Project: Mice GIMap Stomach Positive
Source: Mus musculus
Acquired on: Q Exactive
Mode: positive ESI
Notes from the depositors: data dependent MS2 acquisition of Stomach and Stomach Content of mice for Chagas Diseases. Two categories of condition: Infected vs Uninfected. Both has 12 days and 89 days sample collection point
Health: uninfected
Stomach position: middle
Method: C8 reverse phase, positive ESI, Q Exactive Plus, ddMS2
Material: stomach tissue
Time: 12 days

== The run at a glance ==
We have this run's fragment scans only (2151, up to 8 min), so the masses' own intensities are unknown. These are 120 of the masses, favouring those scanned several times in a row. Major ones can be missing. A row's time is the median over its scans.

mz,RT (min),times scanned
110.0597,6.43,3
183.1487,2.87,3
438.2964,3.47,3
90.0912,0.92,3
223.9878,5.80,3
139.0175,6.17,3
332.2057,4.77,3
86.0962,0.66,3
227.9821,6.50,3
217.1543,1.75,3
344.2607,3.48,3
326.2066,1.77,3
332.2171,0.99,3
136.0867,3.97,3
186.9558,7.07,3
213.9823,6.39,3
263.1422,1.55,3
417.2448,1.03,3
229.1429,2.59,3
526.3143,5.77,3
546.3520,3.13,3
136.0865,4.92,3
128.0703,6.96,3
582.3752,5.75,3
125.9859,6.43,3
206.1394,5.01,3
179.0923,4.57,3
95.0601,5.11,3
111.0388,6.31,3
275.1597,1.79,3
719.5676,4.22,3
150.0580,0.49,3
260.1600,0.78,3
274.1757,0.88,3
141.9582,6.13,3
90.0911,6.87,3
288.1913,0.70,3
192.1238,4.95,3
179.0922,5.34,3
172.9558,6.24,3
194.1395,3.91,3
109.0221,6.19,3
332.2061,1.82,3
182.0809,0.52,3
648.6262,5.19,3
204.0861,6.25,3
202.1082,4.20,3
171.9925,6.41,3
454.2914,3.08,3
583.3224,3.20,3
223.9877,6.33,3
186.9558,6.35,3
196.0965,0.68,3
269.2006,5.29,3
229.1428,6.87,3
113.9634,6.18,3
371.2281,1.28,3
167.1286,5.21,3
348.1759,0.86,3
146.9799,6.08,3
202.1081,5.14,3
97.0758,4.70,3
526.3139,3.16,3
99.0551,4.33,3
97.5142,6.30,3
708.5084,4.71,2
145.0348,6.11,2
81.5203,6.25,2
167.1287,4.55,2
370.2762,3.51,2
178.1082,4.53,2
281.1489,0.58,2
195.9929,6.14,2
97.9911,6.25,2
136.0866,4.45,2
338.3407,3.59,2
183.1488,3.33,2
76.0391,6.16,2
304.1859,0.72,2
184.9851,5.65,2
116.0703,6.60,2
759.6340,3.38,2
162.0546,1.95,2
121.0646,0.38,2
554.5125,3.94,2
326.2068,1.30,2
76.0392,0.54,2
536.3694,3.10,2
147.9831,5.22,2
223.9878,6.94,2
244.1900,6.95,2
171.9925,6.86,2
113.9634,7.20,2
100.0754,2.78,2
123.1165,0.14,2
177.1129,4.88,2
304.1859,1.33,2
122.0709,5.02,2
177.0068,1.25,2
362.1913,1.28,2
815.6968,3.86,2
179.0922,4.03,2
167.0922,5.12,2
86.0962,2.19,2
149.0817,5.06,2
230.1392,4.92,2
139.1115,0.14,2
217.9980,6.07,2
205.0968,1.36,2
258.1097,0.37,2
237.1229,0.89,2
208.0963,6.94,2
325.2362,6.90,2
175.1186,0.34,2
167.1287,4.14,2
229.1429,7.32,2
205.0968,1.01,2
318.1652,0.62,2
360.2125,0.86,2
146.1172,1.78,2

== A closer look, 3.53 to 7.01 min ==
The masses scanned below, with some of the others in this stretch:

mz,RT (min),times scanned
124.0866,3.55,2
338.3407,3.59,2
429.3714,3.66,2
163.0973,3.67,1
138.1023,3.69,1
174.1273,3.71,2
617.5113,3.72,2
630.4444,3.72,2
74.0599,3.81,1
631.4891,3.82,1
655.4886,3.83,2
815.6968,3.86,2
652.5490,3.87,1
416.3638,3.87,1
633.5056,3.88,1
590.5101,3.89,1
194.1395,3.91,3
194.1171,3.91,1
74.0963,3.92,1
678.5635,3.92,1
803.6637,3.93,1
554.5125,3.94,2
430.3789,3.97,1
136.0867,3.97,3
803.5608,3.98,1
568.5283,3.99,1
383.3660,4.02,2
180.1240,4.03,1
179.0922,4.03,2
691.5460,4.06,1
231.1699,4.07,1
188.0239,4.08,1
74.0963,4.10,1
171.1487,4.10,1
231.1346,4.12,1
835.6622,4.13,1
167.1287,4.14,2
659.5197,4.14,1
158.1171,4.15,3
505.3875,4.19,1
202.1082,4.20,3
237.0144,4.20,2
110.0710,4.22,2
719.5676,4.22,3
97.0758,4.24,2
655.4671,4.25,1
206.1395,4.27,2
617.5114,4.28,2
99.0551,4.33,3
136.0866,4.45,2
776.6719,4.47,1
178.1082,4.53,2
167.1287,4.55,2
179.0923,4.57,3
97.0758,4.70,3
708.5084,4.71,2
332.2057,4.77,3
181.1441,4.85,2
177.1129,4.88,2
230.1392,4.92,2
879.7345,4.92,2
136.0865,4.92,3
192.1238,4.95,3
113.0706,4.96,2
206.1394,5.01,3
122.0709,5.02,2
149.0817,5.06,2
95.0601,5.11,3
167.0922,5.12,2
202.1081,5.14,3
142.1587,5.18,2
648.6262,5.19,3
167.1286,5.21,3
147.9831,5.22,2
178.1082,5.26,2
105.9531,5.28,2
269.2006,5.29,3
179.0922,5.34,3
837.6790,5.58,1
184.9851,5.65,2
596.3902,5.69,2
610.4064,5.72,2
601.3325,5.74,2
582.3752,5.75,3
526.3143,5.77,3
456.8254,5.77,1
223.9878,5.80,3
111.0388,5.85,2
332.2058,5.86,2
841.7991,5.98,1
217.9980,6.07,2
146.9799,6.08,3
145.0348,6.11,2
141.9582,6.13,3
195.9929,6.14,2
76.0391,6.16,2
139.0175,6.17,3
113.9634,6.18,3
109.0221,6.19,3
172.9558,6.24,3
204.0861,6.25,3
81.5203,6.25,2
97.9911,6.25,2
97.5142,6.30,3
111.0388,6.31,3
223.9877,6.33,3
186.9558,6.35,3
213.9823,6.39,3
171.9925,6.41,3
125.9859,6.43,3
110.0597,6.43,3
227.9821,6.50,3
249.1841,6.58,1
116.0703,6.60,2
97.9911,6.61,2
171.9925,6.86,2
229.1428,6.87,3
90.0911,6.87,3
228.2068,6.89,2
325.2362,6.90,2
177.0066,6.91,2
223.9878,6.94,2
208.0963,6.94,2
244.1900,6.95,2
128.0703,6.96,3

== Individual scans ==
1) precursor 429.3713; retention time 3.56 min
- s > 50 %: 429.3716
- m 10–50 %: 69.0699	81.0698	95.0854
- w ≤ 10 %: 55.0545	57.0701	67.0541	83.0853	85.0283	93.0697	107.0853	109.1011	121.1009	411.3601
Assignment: Ion C29H49O2+, likely [M+H]+ of C29H48O2; structure open. (p = 0.95). Class: Steroids and steroid derivatives.
Assigned peaks:
  429.3716 = C29H49O2+ (precursor)
  411.3601 = C29H47O+
  121.1009 = C9H13+
  109.1011 = C8H13+
  107.0853 = C8H11+
  95.0854 = C7H11+
  93.0697 = C7H9+
  85.0283 = C4H5O2+
  83.0853 = C6H11+
  81.0698 = C6H9+
  69.0699 = C5H9+
  67.0541 = C5H7+
  57.0701 = C4H9+
  55.0545 = C4H7+
Chance of each structure for C29H48O2 [M+H]+:
  CCC(CCC(C)C1CCC2C3C(=O)C=C4CC(O)CCC4(C)C3CCC12C)C(C)C (0.46)
  Stigmastane-3,6-dione, CCC(CCC(C)C1CCC2C3CC(=O)C4CC(=O)CCC4(C)C3CCC12C)C(C)C (0.08)
  CCC(CCC(C)C1CCC2C3C(C=O)=C4CC(O)CCC4(C)C3CCC12C)C(C)C (0.04)
  CCC(CCC(C)C1CCC2C3C(=O)C(=O)C4CCCCC4(C)C3CCC12C)C(C)C (0.03)
  not listed (0.39)

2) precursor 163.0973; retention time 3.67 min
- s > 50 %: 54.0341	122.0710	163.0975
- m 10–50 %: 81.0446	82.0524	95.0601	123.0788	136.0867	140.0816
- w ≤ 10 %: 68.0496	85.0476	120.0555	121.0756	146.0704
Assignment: Composition C8H11N4+; not identified further. (p = 1.00).
Assigned peaks:
  163.0975 = C8H11N4+ (precursor)
  146.0704 = C8H8N3+
  136.0867 = C7H10N3+
  123.0788 = C6H9N3+•
  122.0710 = C6H8N3+
  121.0756 = C7H9N2+
  120.0555 = C6H6N3+
  95.0601 = C5H7N2+
  81.0446 = C4H5N2+
  68.0496 = C4H6N+
  54.0341 = C3H4N+

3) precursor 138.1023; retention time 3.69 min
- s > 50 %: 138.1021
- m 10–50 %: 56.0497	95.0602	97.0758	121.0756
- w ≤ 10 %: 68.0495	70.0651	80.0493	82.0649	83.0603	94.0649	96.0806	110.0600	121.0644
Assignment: Composition C7H12N3+; not identified further. (p = 1.00).
Assigned peaks:
  138.1021 = C7H12N3+ (precursor)
  121.0756 = C7H9N2+
  97.0758 = C5H9N2+
  96.0806 = C6H10N+
  95.0602 = C5H7N2+
  94.0649 = C6H8N+
  83.0603 = C4H7N2+
  82.0649 = C5H8N+
  80.0493 = C5H6N+
  70.0651 = C4H8N+
  68.0495 = C4H6N+
  56.0497 = C3H6N+

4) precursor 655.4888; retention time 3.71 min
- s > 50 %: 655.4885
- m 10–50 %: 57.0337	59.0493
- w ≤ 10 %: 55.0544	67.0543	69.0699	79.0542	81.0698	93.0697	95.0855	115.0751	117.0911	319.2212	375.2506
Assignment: Best ion formula, uncertain: C39H68NaO6+.
Assigned peaks:
  655.4885 = C39H68NaO6+ (precursor)
  375.2506 = C21H36NaO4+
  117.0911 = C6H13O2+
  115.0751 = C6H11O2+
  95.0855 = C7H11+
  93.0697 = C7H9+
  81.0698 = C6H9+
  79.0542 = C6H7+
  69.0699 = C5H9+
  67.0543 = C5H7+
  59.0493 = C3H7O+
  57.0337 = C3H5O+
  55.0544 = C4H7+

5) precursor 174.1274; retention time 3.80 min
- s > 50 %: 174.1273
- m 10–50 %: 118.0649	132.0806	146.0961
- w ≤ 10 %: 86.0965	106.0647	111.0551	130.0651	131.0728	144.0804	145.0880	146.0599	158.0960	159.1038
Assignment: [M+H]+ of C12H15N; probably 2,2,4-Trimethyl-1,2-dihydroquinoline, CC1=CC(C)(C)Nc2ccccc21 or a near isomer. (p = 0.81).
Assigned peaks:
  174.1273 = C12H16N+ (precursor)
  159.1038 = C11H13N+•
  158.0960 = C11H12N+
  146.0961 = C10H12N+
  145.0880 = C10H11N+•
  144.0804 = C10H10N+
  132.0806 = C9H10N+
  131.0728 = C9H9N+•
  130.0651 = C9H8N+
  118.0649 = C8H8N+
  106.0647 = C7H8N+
  86.0965 = C5H12N+
Chance of each structure for C12H15N [M+H]+:
  2,2,4-Trimethyl-1,2-dihydroquinoline, CC1=CC(C)(C)Nc2ccccc21 (0.48)
  not listed (0.52)

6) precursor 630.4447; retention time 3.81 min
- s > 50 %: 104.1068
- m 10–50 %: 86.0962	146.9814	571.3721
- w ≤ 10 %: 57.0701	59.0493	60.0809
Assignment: Probably LPC 24:0, C32H66NO7P, as [M+Na]+. (p = 0.78).
Assigned peaks:
  571.3721 = C29H57NaO7P+
  146.9814 = C2H5NaO4P+
  104.1068 = C5H14NO+
  86.0962 = C5H12N+
  60.0809 = C3H10N+
  59.0493 = C3H7O+
  57.0701 = C4H9+

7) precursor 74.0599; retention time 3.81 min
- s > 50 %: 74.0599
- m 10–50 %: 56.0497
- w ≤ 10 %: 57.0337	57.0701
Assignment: [M+H]+ of C3H7NO; best candidate, uncertain: Aminoacetone, CC(=O)CN. (p = 0.52).
Assigned peaks:
  74.0599 = C3H8NO+ (precursor)
  57.0337 = C3H5O+
  56.0497 = C3H6N+
Chance of each structure for C3H7NO [M+H]+:
  Aminoacetone, CC(=O)CN (0.52)
  not listed (0.48)

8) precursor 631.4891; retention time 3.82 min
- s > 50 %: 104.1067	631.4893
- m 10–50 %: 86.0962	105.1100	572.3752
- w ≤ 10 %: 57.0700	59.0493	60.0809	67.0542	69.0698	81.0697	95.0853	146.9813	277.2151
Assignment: Low-mass fragments fit 104.1067 C5H14NO+, 95.0853 C7H11+, 86.0962 C5H12N+, 81.0697 C6H9+, 69.0698 C5H9+, 67.0542 C5H7+, 60.0809 C3H10N+, 59.0493 C3H7O+, 57.0700 C4H9+. Often a marker: 104.1067 (choline), 86.0962 (leucine or isoleucine immonium); isomers are possible. Candidate ion formulas, none certain: C34H67N2O8+, score 0.48.

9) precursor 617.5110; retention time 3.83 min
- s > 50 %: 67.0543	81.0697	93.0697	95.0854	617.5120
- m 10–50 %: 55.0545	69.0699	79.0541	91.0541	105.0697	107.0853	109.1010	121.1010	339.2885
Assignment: Best ion formula, uncertain: C39H69O5+.
Assigned peaks:
  617.5120 = C39H69O5+ (precursor)
  339.2885 = C21H39O3+
  121.1010 = C9H13+
  109.1010 = C8H13+
  107.0853 = C8H11+
  105.0697 = C8H9+
  95.0854 = C7H11+
  93.0697 = C7H9+
  91.0541 = C7H7+
  81.0697 = C6H9+
  79.0541 = C6H7+
  69.0699 = C5H9+
  67.0543 = C5H7+
  55.0545 = C4H7+

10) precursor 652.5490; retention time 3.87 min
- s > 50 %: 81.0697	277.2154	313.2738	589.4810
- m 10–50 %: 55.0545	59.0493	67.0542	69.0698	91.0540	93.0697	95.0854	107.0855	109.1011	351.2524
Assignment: Best ion formula, uncertain: C39H74NO6+.
Assigned peaks:
  589.4810 = C37H65O5+
  351.2524 = C21H35O4+
  313.2738 = C19H37O3+
  277.2154 = C18H29O2+
  109.1011 = C8H13+
  107.0855 = C8H11+
  95.0854 = C7H11+
  93.0697 = C7H9+
  91.0540 = C7H7+
  81.0697 = C6H9+
  69.0698 = C5H9+
  67.0542 = C5H7+
  59.0493 = C3H7O+
  55.0545 = C4H7+

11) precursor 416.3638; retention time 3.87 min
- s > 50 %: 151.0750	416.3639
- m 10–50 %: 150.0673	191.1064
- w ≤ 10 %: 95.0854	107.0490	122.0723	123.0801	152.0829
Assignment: Low-mass fragments fit 123.0801 C8H11O+, 95.0854 C7H11+. Candidate ion formulas, none certain: C24H51NO2P+, score 0.17.

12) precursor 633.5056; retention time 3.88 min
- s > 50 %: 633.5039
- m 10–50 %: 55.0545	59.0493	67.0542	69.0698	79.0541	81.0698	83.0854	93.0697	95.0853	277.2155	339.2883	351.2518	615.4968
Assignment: Best ion formula, uncertain: C39H69O6+.
Assigned peaks:
  633.5039 = C39H69O6+ (precursor)
  615.4968 = C39H67O5+
  351.2518 = C21H35O4+
  339.2883 = C21H39O3+
  277.2155 = C18H29O2+
  95.0853 = C7H11+
  93.0697 = C7H9+
  83.0854 = C6H11+
  81.0698 = C6H9+
  79.0541 = C6H7+
  69.0698 = C5H9+
  67.0542 = C5H7+
  59.0493 = C3H7O+
  55.0545 = C4H7+

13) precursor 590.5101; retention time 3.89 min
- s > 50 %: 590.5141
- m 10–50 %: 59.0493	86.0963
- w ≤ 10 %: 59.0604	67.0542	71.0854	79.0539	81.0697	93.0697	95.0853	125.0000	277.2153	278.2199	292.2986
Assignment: A weak lead: Cer 35:1;O3, C35H69NO4, [M+Na]+. This ion alone may not settle the call. (p = 0.61).
Assigned peaks:
  590.5141 = C35H69NNaO4+ (precursor)
  292.2986 = C20H38N+
  277.2153 = C18H29O2+
  95.0853 = C7H11+
  93.0697 = C7H9+
  86.0963 = C5H12N+
  81.0697 = C6H9+
  79.0539 = C6H7+
  71.0854 = C5H11+
  67.0542 = C5H7+
  59.0493 = C3H7O+

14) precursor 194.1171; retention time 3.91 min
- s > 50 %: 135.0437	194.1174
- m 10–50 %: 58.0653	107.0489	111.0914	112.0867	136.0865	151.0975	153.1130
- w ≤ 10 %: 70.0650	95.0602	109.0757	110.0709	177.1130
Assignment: Ion C11H16NO2+, likely [M+H]+ of C11H15NO2; structure open. (p = 0.82).
Assigned peaks:
  194.1174 = C11H16NO2+ (precursor)
  135.0437 = C8H7O2+
  107.0489 = C7H7O+
  70.0650 = C4H8N+
  58.0653 = C3H8N+

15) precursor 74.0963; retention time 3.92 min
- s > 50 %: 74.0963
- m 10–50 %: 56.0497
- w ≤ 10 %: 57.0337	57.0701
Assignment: Best ion formula, uncertain: C4H12N+.

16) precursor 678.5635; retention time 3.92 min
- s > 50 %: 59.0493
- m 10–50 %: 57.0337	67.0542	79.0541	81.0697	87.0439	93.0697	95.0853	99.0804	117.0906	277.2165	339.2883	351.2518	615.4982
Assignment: Best ion formula, uncertain: C41H76NO6+.
Assigned peaks:
  615.4982 = C39H67O5+
  351.2518 = C21H35O4+
  339.2883 = C21H39O3+
  277.2165 = C18H29O2+
  117.0906 = C6H13O2+
  99.0804 = C6H11O+
  95.0853 = C7H11+
  93.0697 = C7H9+
  87.0439 = C4H7O2+
  81.0697 = C6H9+
  79.0541 = C6H7+
  67.0542 = C5H7+
  59.0493 = C3H7O+
  57.0337 = C3H5O+

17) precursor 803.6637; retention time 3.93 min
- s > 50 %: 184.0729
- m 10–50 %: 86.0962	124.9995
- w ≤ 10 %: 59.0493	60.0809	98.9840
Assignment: Low-mass fragments fit 86.0962 C5H12N+, 60.0809 C3H10N+, 59.0493 C3H7O+.

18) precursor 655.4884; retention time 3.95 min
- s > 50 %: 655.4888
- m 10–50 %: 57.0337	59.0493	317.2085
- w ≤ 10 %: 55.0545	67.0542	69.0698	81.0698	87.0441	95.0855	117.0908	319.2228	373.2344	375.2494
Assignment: Best ion formula, uncertain: C39H68NaO6+.
Assigned peaks:
  655.4888 = C39H68NaO6+ (precursor)
  375.2494 = C21H36NaO4+
  373.2344 = C21H34NaO4+
  319.2228 = C18H32NaO3+
  317.2085 = C18H30NaO3+
  117.0908 = C6H13O2+
  95.0855 = C7H11+
  87.0441 = C4H7O2+
  81.0698 = C6H9+
  69.0698 = C5H9+
  67.0542 = C5H7+
  59.0493 = C3H7O+
  57.0337 = C3H5O+
  55.0545 = C4H7+

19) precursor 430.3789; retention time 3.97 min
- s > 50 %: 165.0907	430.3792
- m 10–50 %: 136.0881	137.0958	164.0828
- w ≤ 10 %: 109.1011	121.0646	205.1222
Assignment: Low-mass fragments fit 137.0958 C9H13O+, 121.0646 C8H9O+. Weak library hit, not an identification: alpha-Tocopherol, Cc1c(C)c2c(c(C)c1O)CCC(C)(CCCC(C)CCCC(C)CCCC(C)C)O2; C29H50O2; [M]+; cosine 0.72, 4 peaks.

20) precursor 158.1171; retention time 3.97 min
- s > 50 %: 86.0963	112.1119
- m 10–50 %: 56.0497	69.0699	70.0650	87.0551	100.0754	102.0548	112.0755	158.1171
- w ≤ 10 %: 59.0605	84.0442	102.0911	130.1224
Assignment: Ion C8H16NO2+, likely [M+H]+ of C8H15NO2; structure open. (p = 0.87). Class: Carboxylic acids and derivatives.
Assigned peaks:
  158.1171 = C8H16NO2+ (precursor)
  130.1224 = C7H16NO+
  112.1119 = C7H14N+
  112.0755 = C6H10NO+
  102.0911 = C5H12NO+
  102.0548 = C4H8NO2+
  100.0754 = C5H10NO+
  86.0963 = C5H12N+
  84.0442 = C4H6NO+
  70.0650 = C4H8N+
  69.0699 = C5H9+
  56.0497 = C3H6N+
Chance of each structure for C8H15NO2 [M+H]+:
  2-(ethenylamino)-4-methylpentanoic acid, C=CNC(CC(C)C)C(=O)O (0.13)
  2-methyl-4-(2-methylpropyl)-1,3-oxazolidin-5-one, CC(C)CC1NC(C)OC1=O (0.04)
  not listed (0.83)

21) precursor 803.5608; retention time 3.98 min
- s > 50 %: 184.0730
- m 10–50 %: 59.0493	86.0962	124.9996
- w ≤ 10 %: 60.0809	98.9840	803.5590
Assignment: Low-mass fragments fit 86.0962 C5H12N+, 60.0809 C3H10N+, 59.0493 C3H7O+.

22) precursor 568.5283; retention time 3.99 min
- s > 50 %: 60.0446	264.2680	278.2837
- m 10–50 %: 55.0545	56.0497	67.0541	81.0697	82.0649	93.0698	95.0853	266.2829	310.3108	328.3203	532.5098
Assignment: Composition C35H70NO4+; not identified further. (p = 1.00).
Assigned peaks:
  532.5098 = C35H66NO2+
  328.3203 = C20H42NO2+
  310.3108 = C20H40NO+
  278.2837 = C19H36N+
  266.2829 = C18H36N+
  264.2680 = C18H34N+
  95.0853 = C7H11+
  93.0698 = C7H9+
  82.0649 = C5H8N+
  81.0697 = C6H9+
  67.0541 = C5H7+
  60.0446 = C2H6NO+
  56.0497 = C3H6N+
  55.0545 = C4H7+

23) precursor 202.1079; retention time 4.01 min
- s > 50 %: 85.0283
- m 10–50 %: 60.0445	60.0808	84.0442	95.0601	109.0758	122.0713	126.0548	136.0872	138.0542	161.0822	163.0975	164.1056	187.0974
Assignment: Composition C10H12N5+; not identified further. This scan alone may not settle the call.

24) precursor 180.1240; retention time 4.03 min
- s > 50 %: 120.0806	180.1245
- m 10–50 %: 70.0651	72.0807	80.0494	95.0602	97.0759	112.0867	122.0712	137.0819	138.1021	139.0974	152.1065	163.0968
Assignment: Composition C8H14N5+; not identified further. (p = 0.99).
Assigned peaks:
  180.1245 = C8H14N5+ (precursor)
  163.0968 = C8H11N4+
  139.0974 = C6H11N4+
  138.1021 = C7H12N3+
  137.0819 = C6H9N4+
  122.0712 = C6H8N3+
  112.0867 = C5H10N3+
  97.0759 = C5H9N2+
  95.0602 = C5H7N2+
  80.0494 = C5H6N+
  72.0807 = C4H10N+
  70.0651 = C4H8N+

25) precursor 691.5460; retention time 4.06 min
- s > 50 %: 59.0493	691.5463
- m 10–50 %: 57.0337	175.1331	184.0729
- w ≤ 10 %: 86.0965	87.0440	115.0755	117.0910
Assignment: Best ion formula, uncertain: C40H76NaO7+. This scan alone may not settle the call. (p = 0.72).
Assigned peaks:
  691.5463 = C40H76NaO7+ (precursor)
  175.1331 = C9H19O3+
  117.0910 = C6H13O2+
  115.0755 = C6H11O2+
  87.0440 = C4H7O2+
  59.0493 = C3H7O+
  57.0337 = C3H5O+

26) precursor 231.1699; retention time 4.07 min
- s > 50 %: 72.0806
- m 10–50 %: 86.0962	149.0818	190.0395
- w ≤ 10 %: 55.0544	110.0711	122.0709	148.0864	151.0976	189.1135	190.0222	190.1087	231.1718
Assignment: Ion C11H23N2O3+, likely [M+H]+ of C11H22N2O3; structure open. (p = 0.87). Class: Carboxylic acids and derivatives.
Assigned peaks:
  231.1718 = C11H23N2O3+ (precursor)
  86.0962 = C5H12N+
  72.0806 = C4H10N+
  55.0544 = C4H7+
Chance of each structure for C11H22N2O3 [M+H]+:
  Valylleucine, CC(C)CC(NC(=O)C(N)C(C)C)C(=O)O (0.33)
  ValylIsoleucine, CCC(C)C(NC(=O)C(N)C(C)C)C(=O)O (0.04)
  not listed (0.63)

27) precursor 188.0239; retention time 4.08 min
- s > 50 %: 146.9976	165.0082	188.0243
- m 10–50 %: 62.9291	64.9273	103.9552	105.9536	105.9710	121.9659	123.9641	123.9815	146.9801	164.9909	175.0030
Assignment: Likely iron adduct ion: FeC5H12N2O2+. This scan alone may not settle the call. (p = 0.79)

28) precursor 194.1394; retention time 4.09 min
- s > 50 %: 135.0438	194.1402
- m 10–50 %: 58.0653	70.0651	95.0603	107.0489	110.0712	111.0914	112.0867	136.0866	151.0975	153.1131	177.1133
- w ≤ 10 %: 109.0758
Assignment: Best ion formula, uncertain: C9H16N5+. (p = 0.83).
Assigned peaks:
  194.1402 = C9H16N5+ (precursor)
  153.1131 = C7H13N4+
  151.0975 = C7H11N4+
  136.0866 = C7H10N3+
  112.0867 = C5H10N3+
  111.0914 = C6H11N2+
  110.0712 = C5H8N3+
  109.0758 = C6H9N2+
  95.0603 = C5H7N2+
  70.0651 = C4H8N+
  58.0653 = C3H8N+

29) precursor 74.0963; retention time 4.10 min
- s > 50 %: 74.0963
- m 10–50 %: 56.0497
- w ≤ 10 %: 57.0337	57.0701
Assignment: Best ion formula, uncertain: C4H12N+.

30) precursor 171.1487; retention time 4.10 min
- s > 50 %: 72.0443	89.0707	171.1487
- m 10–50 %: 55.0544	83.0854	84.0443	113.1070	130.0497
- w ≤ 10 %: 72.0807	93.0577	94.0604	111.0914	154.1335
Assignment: Ion C9H19N2O+, likely [M+H]+ of C9H18N2O; structure open. (p = 0.87).
Assigned peaks:
  171.1487 = C9H19N2O+ (precursor)
  113.1070 = C6H13N2+
  111.0914 = C6H11N2+
  89.0707 = C3H9N2O+
  84.0443 = C4H6NO+
  83.0854 = C6H11+
  72.0807 = C4H10N+
  72.0443 = C3H6NO+
  55.0544 = C4H7+
Chance of each structure for C9H18N2O [M+H]+:
  3-Cyclohexyl-1,1-dimethylurea, CN(C)C(=O)NC1CCCCC1 (0.27)
  not listed (0.73)

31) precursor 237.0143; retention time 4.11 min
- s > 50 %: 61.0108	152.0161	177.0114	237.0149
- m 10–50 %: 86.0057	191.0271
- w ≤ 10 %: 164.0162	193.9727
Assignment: [M+H]+ of C10H8N2OS2; best candidate, uncertain: 2-(4,5-dihydro-1,3-thiazol-2-yl)-1,3-benzothiazol-6-ol, Oc1ccc2nc(C3=NCCS3)sc2c1. (p = 0.51). Class: Benzothiazoles.
Assigned peaks:
  237.0149 = C10H9N2OS2+ (precursor)
  191.0271 = C9H7N2OS+
  177.0114 = C8H5N2OS+
  164.0162 = C8H6NOS+
  152.0161 = C7H6NOS+
  86.0057 = C3H4NS+
  61.0108 = C2H5S+
Chance of each structure for C10H8N2OS2 [M+H]+:
  2-(4,5-dihydro-1,3-thiazol-2-yl)-1,3-benzothiazol-6-ol, Oc1ccc2nc(C3=NCCS3)sc2c1 (0.51)
  2-(4,5-dihydro-1,3-thiazol-2-yl)-1,2-benzothiazol-3-one, O=c1c2ccccc2sn1C1=NCCS1 (0.04)
  2-(4,5-dihydro-1,3-thiazol-2-yl)-1,3-benzothiazol-4-ol, Oc1cccc2sc(C3=NCCS3)nc12 (0.04)
  not listed (0.41)

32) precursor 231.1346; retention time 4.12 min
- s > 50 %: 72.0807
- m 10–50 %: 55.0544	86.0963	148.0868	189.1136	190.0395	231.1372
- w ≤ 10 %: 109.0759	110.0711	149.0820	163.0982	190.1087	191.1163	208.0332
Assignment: Candidate ion formulas, none certain: C11H15N6+, score 0.58. Assuming C11H15N6+: assigned ions: 190.1087 C9H12N5+, 189.1136 C10H13N4+, 163.0982 C8H11N4+, 149.0820 C7H9N4+, 148.0868 C8H10N3+, 110.0711 C5H8N3+, 109.0759 C6H9N2+, 86.0963 C5H12N+, 72.0807 C4H10N+, 55.0544 C4H7+.

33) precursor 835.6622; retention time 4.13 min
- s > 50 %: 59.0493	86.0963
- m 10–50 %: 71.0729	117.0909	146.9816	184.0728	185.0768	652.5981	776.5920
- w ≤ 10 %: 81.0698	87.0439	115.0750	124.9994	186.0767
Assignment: Ion C47H93N2NaO6P+, likely [M+Na]+ of C47H93N2O6P; structure open. (p = 0.88). Class: Sphingolipids.
Assigned peaks:
  776.5920 = C44H84NNaO6P+
  652.5981 = C42H79NNaO2+
  146.9816 = C2H5NaO4P+
  117.0909 = C6H13O2+
  115.0750 = C6H11O2+
  87.0439 = C4H7O2+
  86.0963 = C5H12N+
  81.0698 = C6H9+
  59.0493 = C3H7O+

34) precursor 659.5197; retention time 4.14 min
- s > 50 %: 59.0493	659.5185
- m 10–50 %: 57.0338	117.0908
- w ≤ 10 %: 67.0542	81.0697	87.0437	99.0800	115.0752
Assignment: Low-mass fragments fit 117.0908 C6H13O2+, 99.0800 C6H11O+, 87.0437 C4H7O2+, 59.0493 C3H7O+, 57.0338 C3H5O+. Candidate ion formulas, none certain: C36H71N2O8+, score 0.20.

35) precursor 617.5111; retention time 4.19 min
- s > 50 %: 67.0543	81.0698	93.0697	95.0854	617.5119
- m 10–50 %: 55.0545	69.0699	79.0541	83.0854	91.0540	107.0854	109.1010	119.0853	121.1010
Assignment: Best ion formula, uncertain: C39H69O5+.
Assigned peaks:
  617.5119 = C39H69O5+ (precursor)
  121.1010 = C9H13+
  119.0853 = C9H11+
  109.1010 = C8H13+
  107.0854 = C8H11+
  95.0854 = C7H11+
  93.0697 = C7H9+
  91.0540 = C7H7+
  83.0854 = C6H11+
  81.0698 = C6H9+
  79.0541 = C6H7+
  69.0699 = C5H9+
  67.0543 = C5H7+
  55.0545 = C4H7+

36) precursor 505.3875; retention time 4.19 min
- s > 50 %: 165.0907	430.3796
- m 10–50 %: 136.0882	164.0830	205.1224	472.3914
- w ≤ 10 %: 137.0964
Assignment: Best ion formula, uncertain: C31H53O5+. (p = 0.65).
Assigned peaks:
  430.3796 = C29H50O2+•
  205.1224 = C13H17O2+
  165.0907 = C10H13O2+
  164.0830 = C10H12O2+•
  137.0964 = C9H13O+
  136.0882 = C9H12O+•

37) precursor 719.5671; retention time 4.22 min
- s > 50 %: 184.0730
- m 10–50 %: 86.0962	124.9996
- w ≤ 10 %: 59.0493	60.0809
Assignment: Ion C39H80N2O7P+, likely [M+H]+ of C39H79N2O7P; structure open. (p = 0.87).
Assigned peaks:
  184.0730 = C5H15NO4P+
  124.9996 = C2H6O4P+
  86.0962 = C5H12N+
  60.0809 = C3H10N+
  59.0493 = C3H7O+

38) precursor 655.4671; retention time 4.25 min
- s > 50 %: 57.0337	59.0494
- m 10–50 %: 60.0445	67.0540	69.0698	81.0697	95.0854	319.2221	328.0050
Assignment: Low-mass fragments fit 95.0854 C7H11+, 81.0697 C6H9+, 69.0698 C5H9+, 67.0540 C5H7+, 60.0445 C2H6NO+, 59.0494 C3H7O+, 57.0337 C3H5O+. Candidate ion formulas, none certain: C39H63N2O6+, score 0.39.

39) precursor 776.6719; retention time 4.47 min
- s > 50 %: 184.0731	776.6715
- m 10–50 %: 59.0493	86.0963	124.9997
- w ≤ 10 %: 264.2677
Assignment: Low-mass fragments fit 86.0963 C5H12N+, 59.0493 C3H7O+.

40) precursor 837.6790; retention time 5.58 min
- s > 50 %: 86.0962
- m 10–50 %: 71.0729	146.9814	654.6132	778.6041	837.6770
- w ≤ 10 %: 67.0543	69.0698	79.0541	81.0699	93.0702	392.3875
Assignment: Ion C47H95N2NaO6P+, likely [M+Na]+ of C47H95N2O6P; structure open. (p = 0.84). Class: Sphingolipids.
Assigned peaks:
  837.6770 = C47H95N2NaO6P+ (precursor)
  778.6041 = C44H86NNaO6P+
  654.6132 = C42H81NNaO2+
  392.3875 = C26H50NO+
  146.9814 = C2H5NaO4P+
  93.0702 = C7H9+
  86.0962 = C5H12N+
  81.0699 = C6H9+
  79.0541 = C6H7+
  69.0698 = C5H9+
  67.0543 = C5H7+

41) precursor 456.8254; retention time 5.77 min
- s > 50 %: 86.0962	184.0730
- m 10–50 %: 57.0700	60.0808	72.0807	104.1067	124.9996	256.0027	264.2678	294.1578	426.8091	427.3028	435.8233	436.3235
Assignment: Low-mass fragments fit 104.1067 C5H14NO+, 86.0962 C5H12N+, 72.0807 C4H10N+, 60.0808 C3H10N+, 57.0700 C4H9+.

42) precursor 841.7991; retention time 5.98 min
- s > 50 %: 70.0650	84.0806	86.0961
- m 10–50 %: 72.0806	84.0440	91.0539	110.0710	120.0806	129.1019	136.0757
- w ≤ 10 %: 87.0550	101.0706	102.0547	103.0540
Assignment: Low-mass fragments fit 136.0757 C8H10NO+, 129.1019 C6H13N2O+, 120.0806 C8H10N+, 110.0710 C5H8N3+, 101.0706 C4H9N2O+, 91.0539 C7H7+, 87.0550 C3H7N2O+, 86.0961 C5H12N+, 84.0806 C5H10N+, 84.0440 C4H6NO+, 72.0806 C4H10N+, 70.0650 C4H8N+. Often a marker: 136.0757 (tyrosine immonium), 120.0806 (phenylalanine immonium), 110.0710 (histidine immonium); isomers are possible.

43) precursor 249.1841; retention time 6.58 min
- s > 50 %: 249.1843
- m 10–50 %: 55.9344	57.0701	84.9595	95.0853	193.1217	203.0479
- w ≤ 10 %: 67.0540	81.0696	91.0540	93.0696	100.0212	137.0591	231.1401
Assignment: Composition C16H25O2+; not identified further. (p = 0.90).
Assigned peaks:
  249.1843 = C16H25O2+ (precursor)
  193.1217 = C12H17O2+
  137.0591 = C8H9O2+
  95.0853 = C7H11+
  93.0696 = C7H9+
  91.0540 = C7H7+
  81.0696 = C6H9+
  67.0540 = C5H7+
  57.0701 = C4H9+

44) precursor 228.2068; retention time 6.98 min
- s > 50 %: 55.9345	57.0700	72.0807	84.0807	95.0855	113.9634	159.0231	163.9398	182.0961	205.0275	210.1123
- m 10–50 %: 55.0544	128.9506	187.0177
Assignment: Best ion formula, uncertain: C12H26N3O+. This spectrum alone may not be enough to confirm it.

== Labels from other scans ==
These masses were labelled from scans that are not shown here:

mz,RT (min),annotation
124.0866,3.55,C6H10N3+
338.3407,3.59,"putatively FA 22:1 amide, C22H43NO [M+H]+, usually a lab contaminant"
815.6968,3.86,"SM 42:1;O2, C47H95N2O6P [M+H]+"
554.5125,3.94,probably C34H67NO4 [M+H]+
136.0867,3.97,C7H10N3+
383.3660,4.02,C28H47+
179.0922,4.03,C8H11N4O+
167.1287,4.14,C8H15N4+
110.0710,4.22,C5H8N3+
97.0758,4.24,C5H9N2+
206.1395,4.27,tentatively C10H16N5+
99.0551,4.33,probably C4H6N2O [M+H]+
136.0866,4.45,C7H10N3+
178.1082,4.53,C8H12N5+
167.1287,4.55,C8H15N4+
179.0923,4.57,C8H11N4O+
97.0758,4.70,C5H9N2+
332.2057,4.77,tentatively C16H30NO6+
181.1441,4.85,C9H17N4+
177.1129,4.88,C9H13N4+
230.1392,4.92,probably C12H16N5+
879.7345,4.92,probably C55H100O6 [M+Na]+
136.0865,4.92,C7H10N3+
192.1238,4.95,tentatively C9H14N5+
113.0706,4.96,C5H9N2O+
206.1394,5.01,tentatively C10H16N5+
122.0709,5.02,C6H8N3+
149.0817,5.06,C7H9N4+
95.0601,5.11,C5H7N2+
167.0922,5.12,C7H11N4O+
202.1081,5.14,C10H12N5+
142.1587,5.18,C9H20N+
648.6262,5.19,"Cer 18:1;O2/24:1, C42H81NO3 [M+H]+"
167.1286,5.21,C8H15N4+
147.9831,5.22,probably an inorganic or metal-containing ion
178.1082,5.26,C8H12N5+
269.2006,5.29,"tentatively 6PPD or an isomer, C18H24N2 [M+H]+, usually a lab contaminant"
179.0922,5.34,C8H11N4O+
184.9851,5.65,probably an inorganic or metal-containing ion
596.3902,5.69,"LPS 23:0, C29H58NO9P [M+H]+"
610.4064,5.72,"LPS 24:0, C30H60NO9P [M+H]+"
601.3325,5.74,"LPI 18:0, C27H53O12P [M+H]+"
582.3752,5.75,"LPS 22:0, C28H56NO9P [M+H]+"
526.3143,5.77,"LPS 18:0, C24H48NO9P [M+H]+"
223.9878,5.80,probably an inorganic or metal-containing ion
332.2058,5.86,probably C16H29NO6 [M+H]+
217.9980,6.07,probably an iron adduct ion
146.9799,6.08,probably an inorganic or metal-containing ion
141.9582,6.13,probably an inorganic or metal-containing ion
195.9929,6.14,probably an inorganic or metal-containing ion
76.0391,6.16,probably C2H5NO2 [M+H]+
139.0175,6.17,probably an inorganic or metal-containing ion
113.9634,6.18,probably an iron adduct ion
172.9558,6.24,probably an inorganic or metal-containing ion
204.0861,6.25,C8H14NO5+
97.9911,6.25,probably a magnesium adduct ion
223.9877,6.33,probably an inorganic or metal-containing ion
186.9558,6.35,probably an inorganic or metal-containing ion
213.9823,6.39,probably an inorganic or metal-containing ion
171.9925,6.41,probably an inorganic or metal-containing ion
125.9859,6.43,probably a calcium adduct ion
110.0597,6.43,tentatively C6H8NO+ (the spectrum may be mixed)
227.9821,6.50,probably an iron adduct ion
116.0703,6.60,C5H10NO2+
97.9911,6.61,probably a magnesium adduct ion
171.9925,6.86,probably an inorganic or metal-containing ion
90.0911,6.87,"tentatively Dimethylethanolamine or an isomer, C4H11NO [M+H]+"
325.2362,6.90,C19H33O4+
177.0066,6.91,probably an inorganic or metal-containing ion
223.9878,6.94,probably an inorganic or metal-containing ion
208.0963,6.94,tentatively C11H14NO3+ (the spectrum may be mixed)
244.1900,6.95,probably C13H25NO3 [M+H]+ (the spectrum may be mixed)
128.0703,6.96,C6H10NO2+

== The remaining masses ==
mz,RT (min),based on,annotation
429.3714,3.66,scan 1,probably C29H48O2 [M+H]+
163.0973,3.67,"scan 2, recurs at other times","C8H11N4+ (perhaps background, or a peak's tail)"
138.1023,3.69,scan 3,C7H12N3+
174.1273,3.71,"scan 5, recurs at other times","likely 2,2,4-Trimethyl-1,2-dihydroquinoline or an isomer, C12H15N [M+H]+, usually a lab contaminant (perhaps background, or a peak's tail)"
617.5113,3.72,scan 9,tentatively C39H69O5+
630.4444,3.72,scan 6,"likely LPC 24:0, C32H66NO7P [M+Na]+"
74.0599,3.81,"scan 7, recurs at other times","tentatively Aminoacetone, C3H7NO [M+H]+ (perhaps background, or a peak's tail)"
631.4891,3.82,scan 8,unknown
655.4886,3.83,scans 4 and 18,tentatively C39H68NaO6+
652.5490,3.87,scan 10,tentatively C39H74NO6+
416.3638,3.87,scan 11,unknown
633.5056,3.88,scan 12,tentatively C39H69O6+
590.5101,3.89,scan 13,"tentatively Cer 35:1;O3, C35H69NO4 [M+Na]+"
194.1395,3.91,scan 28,tentatively C9H16N5+
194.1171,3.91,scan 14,probably C11H15NO2 [M+H]+
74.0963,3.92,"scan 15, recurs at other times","tentatively C4H12N+ (perhaps background, or a peak's tail)"
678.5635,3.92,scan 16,tentatively C41H76NO6+
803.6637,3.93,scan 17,unknown
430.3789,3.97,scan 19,unknown
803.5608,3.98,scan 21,unknown
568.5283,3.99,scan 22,C35H70NO4+
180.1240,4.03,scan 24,C8H14N5+
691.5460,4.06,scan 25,tentatively C40H76NaO7+
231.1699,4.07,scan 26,probably C11H22N2O3 [M+H]+
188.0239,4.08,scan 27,probably an iron adduct ion
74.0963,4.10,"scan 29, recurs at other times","tentatively C4H12N+ (perhaps background, or a peak's tail)"
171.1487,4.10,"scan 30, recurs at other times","probably C9H18N2O [M+H]+ (perhaps background, or a peak's tail)"
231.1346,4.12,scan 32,unknown
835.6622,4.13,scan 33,probably C47H93N2O6P [M+Na]+
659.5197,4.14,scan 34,unknown
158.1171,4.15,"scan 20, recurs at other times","probably C8H15NO2 [M+H]+ (perhaps background, or a peak's tail)"
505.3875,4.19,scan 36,tentatively C31H53O5+
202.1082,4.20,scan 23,probably C10H12N5+
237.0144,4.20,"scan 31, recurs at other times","tentatively 2-(4,5-dihydro-1,3-thiazol-2-yl)-1,3-benzothiazol-6-ol, C10H8N2OS2 [M+H]+ (perhaps background, or a peak's tail)"
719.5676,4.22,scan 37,probably C39H79N2O7P [M+H]+
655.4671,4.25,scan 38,unknown
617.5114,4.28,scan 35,tentatively C39H69O5+
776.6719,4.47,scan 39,unknown
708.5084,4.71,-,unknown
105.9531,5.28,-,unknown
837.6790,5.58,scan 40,probably C47H95N2O6P [M+Na]+
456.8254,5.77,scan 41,unknown
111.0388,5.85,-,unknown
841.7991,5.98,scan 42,unknown
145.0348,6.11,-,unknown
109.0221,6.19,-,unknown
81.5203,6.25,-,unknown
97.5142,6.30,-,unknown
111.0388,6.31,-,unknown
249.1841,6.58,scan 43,C16H25O2+
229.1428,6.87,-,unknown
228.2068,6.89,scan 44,tentatively C12H26N3O+